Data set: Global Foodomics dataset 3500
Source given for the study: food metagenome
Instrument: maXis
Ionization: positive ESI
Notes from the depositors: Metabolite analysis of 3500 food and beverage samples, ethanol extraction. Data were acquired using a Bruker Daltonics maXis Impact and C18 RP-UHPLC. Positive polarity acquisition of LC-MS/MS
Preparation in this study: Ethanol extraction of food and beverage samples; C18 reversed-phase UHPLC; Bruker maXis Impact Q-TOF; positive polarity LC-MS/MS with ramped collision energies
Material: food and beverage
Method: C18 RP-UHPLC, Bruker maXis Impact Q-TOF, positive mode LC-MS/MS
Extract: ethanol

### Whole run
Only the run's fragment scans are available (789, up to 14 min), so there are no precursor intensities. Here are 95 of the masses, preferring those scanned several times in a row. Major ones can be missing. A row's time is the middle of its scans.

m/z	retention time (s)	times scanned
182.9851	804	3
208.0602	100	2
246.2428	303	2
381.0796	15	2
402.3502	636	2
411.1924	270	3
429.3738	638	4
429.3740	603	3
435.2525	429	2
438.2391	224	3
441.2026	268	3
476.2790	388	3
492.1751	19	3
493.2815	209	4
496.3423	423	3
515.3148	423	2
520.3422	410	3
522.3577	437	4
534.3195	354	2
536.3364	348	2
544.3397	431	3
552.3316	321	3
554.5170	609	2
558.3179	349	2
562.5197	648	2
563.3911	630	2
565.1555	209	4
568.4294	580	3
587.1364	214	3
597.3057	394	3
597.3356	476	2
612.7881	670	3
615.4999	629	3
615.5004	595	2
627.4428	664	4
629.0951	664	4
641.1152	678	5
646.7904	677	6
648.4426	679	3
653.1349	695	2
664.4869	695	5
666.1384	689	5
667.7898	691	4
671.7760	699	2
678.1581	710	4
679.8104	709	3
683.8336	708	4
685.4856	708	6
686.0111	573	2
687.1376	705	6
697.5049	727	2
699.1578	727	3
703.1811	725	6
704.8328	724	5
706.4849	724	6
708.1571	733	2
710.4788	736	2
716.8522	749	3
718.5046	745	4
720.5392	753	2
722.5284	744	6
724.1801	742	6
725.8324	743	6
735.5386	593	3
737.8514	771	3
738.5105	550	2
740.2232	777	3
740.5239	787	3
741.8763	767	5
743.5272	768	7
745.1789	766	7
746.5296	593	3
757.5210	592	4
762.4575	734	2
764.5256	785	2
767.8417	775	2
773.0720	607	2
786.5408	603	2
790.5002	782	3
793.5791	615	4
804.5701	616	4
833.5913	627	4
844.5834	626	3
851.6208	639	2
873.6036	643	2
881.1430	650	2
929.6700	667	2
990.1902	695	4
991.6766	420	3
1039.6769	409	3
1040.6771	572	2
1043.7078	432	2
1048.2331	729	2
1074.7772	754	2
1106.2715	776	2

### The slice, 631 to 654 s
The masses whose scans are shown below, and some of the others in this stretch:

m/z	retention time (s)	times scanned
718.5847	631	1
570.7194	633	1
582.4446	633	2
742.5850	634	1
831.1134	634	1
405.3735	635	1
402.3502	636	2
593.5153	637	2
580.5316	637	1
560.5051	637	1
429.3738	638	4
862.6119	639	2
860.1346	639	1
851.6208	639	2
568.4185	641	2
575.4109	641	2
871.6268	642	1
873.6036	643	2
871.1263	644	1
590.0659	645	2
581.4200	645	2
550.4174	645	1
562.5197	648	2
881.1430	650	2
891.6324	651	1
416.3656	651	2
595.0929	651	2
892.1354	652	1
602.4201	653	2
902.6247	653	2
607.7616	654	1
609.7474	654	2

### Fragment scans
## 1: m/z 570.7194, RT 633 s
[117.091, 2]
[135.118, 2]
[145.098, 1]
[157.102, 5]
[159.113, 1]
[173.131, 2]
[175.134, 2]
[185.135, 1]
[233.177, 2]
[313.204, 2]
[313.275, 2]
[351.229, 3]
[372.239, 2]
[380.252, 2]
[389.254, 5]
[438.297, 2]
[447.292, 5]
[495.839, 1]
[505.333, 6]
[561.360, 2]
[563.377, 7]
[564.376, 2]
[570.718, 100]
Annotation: By mass alone: 157.102 C12H13+, 135.118 C10H15+.

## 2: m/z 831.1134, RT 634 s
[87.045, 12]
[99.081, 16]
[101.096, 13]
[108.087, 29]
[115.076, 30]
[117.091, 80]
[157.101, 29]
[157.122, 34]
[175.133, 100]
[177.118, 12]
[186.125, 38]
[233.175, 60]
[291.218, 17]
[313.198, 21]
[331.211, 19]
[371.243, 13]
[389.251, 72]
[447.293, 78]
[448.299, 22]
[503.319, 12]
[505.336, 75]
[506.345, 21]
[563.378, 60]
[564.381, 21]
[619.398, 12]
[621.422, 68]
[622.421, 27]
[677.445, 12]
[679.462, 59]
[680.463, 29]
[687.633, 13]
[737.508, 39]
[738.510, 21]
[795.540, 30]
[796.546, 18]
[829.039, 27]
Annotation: By mass alone: 157.101 C12H13+, 99.081 C6H11O+, 87.045 C4H7O2+.

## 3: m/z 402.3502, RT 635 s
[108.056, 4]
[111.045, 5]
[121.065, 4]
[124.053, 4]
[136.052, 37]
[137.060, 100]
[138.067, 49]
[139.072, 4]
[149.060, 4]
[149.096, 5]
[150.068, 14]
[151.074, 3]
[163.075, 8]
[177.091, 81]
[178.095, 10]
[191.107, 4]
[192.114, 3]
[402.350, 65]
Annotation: Formula candidates: C25H44N3O+, score 0.15.

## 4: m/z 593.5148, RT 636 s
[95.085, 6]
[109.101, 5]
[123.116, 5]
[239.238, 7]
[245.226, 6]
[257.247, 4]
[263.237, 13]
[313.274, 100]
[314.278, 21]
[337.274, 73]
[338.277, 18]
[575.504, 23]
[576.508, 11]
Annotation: Ion formula probably C37H69O5+.
Peak assignments:
  575.504: C37H67O4+ (loss of H2O)
  337.274: C21H37O3+
  313.274: C19H37O3+
  263.237: C18H31O+
  245.226: C18H29+
  239.238: C16H31O+
  123.116: C9H15+
  109.101: C8H13+
  95.085: C7H11+

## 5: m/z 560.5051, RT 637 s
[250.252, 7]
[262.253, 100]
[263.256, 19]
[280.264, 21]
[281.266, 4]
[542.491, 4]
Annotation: A weak lead: Cer 36:4;O2, C36H65NO3, [M+H]+. (p = 0.51).
Peak assignments:
  542.491: C36H64NO2+ (loss of H2O)
  280.264: C18H34NO+
  262.253: C18H32N+
  250.252: C17H32N+

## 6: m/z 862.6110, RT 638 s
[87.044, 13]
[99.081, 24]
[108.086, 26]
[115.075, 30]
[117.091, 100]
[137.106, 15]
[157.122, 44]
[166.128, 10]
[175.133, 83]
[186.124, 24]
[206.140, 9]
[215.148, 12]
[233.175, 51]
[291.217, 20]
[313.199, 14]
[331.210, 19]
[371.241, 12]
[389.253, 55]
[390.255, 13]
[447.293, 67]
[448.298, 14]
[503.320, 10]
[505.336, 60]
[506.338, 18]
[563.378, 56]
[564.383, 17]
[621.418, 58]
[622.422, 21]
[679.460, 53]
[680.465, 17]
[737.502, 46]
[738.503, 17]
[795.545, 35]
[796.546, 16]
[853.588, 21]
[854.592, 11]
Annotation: By mass alone: 87.044 C4H7O2+.

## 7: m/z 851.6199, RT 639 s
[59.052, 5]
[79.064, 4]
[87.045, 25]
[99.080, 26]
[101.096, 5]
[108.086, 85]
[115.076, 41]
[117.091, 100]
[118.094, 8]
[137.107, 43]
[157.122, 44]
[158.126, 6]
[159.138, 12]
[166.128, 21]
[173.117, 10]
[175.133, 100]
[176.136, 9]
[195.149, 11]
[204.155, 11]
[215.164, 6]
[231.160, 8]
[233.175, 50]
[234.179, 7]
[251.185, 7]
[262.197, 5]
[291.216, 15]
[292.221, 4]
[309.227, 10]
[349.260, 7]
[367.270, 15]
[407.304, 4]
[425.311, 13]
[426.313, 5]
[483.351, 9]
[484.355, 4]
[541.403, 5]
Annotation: By mass alone: 137.107 C8H13N2+, 115.076 C6H11O2+, 87.045 C4H7O2+.

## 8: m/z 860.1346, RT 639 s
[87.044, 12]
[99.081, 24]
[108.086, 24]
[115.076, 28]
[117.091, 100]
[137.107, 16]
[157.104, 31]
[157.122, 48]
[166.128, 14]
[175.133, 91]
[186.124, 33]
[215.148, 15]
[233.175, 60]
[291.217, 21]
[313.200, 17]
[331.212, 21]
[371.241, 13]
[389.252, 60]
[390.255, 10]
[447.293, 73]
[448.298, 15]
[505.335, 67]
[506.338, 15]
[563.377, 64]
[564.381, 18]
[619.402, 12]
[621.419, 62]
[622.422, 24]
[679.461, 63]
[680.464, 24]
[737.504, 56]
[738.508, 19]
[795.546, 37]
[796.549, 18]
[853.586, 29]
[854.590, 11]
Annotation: By mass alone: 99.081 C6H11O+, 87.044 C4H7O2+.

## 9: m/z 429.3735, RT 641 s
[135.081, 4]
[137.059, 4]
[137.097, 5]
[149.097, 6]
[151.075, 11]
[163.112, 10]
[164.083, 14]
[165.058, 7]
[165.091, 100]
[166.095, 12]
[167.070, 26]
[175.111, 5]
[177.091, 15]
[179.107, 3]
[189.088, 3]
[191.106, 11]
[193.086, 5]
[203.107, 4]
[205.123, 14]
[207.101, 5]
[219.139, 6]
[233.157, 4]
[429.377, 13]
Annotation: Ion formula probably C29H49O2+. (p = 0.58).
Peak assignments:
  429.377: precursor
  219.139: C14H19O2+
  205.123: C13H17O2+
  203.107: C13H15O2+
  191.106: C12H15O2+
  177.091: C11H13O2+
  175.111: C12H15O+
  165.091: C10H13O2+
  164.083: C10H12O2+•
  163.112: C11H15O+
  149.097: C10H13O+
  137.097: C9H13O+
  137.059: C8H9O2+

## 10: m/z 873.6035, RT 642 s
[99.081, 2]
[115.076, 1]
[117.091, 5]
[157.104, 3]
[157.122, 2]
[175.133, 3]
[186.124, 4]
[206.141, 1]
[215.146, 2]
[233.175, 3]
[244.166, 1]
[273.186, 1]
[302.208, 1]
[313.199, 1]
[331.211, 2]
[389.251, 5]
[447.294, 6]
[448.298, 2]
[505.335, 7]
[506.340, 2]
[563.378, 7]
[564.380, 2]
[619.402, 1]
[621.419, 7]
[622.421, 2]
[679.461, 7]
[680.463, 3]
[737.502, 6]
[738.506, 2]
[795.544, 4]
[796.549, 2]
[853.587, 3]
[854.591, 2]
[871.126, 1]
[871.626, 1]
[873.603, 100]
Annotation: By mass alone: 99.081 C6H11O+.

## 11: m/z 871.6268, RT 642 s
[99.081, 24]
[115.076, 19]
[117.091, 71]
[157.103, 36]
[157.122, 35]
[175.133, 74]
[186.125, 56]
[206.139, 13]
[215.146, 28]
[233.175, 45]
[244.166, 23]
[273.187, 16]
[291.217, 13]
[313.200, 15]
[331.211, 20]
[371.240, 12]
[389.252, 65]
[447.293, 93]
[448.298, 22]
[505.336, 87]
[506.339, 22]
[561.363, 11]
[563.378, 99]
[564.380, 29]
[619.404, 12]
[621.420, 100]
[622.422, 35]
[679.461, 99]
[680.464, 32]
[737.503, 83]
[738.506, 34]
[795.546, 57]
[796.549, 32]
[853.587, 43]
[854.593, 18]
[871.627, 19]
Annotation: By mass alone: 99.081 C6H11O+.

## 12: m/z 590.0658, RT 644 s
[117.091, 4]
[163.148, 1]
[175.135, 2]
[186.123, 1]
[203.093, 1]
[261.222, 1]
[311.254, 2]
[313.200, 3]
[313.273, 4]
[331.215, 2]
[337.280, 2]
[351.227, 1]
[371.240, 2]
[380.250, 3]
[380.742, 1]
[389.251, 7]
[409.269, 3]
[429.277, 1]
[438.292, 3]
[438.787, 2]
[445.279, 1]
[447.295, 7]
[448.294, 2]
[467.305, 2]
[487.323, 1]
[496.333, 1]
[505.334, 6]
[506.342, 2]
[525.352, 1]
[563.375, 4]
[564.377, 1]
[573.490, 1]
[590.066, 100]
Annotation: Likely inorganic or metal-containing ion. This scan alone may not settle the call. (p = 0.78)

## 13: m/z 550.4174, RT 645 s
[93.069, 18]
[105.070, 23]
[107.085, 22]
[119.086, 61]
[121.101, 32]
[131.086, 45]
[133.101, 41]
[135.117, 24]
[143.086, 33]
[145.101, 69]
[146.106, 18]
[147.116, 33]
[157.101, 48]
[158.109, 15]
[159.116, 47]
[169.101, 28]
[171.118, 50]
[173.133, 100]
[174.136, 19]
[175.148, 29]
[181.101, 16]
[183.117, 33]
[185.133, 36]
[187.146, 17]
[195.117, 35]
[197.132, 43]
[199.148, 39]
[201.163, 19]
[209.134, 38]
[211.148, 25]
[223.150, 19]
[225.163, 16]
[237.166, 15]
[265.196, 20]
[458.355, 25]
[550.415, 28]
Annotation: By mass alone: 173.133 C13H17+, 171.118 C13H15+, 169.101 C13H13+, 145.101 C11H13+, 143.086 C11H11+, 135.117 C10H15+, 133.101 C10H13+, 131.086 C10H11+, 121.101 C9H13+, 119.086 C9H11+, 105.070 C8H9+.

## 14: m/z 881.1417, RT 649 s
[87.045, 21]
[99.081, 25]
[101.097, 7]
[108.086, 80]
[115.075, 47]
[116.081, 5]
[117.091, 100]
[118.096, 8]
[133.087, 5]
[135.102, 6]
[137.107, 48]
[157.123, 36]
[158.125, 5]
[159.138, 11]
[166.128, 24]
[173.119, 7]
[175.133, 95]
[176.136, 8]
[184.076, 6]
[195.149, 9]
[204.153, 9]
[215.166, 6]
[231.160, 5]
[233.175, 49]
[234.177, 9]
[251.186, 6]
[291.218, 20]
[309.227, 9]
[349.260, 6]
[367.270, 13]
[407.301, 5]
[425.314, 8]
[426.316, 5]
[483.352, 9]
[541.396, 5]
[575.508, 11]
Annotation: By mass alone: 157.123 C9H17O2+, 135.102 C6H15O3+, 87.045 C4H7O2+.

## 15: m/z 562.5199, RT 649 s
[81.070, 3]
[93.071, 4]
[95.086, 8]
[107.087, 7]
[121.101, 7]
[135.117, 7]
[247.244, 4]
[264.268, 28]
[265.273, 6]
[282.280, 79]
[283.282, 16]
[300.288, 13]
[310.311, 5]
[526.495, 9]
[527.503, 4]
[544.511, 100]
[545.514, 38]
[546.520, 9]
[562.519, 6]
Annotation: A weak lead: Cer 36:3;O2, C36H67NO3, [M+H]+. (p = 0.55).
Peak assignments:
  562.519: precursor
  544.511: C36H66NO2+ (loss of H2O)
  310.311: C20H40NO+
  282.280: C18H36NO+
  264.268: C18H34N+
  247.244: C18H31+
  135.117: C10H15+
  121.101: C9H13+
  107.087: C8H11+
  95.086: C7H11+
  93.071: C7H9+

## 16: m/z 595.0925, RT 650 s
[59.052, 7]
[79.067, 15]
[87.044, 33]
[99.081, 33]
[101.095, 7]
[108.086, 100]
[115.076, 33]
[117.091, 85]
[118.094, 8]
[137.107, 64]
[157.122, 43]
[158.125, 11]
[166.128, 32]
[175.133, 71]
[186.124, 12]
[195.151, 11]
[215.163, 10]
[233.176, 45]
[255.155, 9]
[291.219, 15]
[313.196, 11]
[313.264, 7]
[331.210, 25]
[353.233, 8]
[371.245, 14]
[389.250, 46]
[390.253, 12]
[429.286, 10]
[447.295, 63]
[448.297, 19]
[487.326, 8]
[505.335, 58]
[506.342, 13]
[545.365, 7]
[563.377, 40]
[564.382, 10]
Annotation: By mass alone: 137.107 C8H13N2+, 99.081 C6H11O+, 87.044 C4H7O2+.

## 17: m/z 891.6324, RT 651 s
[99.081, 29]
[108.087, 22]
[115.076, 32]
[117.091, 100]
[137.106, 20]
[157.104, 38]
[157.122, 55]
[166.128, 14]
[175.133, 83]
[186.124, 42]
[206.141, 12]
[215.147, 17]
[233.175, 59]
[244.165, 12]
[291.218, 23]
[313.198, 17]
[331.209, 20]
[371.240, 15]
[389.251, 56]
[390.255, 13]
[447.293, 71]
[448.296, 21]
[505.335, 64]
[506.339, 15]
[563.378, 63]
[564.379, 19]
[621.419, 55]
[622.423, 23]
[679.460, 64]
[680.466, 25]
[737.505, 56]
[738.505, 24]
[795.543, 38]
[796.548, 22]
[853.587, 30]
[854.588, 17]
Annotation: Likely siloxane background ion. This scan alone may not settle the call. (p = 0.87)

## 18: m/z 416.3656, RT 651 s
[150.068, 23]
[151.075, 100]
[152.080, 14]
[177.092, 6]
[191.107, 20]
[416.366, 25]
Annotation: Formula candidates: C26H46N3O+, score 0.09.

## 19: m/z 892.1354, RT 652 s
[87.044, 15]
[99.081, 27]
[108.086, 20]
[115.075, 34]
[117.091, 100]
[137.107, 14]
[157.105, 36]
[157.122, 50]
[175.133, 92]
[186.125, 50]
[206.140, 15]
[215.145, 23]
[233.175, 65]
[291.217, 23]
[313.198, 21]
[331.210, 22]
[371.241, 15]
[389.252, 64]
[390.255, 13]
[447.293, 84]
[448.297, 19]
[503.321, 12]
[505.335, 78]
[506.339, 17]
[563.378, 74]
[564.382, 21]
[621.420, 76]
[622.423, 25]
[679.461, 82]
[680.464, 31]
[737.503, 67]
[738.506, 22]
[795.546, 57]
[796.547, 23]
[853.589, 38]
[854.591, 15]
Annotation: By mass alone: 137.107 C8H13N2+, 87.044 C4H7O2+.

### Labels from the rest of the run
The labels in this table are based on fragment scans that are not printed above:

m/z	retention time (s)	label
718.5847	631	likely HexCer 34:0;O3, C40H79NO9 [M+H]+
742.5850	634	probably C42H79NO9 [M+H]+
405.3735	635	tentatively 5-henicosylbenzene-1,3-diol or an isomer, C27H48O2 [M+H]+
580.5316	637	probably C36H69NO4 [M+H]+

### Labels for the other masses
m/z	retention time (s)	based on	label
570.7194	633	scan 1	unassigned
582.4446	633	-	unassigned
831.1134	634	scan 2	unassigned
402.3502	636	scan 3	unassigned
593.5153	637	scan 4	tentatively C37H69O5+
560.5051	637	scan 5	tentatively Cer 36:4;O2, C36H65NO3 [M+H]+
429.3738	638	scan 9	tentatively C29H49O2+
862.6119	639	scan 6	unassigned
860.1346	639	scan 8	unassigned
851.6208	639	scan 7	unassigned
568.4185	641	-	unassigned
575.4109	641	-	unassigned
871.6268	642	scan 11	unassigned
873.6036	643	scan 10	unassigned
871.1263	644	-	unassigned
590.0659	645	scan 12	probably an inorganic or metal-containing ion
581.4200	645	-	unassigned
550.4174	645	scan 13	unassigned
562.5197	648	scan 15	tentatively Cer 36:3;O2, C36H67NO3 [M+H]+
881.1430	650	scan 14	unassigned
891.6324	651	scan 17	probably a siloxane background ion
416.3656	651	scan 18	unassigned
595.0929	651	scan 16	unassigned
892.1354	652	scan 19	unassigned
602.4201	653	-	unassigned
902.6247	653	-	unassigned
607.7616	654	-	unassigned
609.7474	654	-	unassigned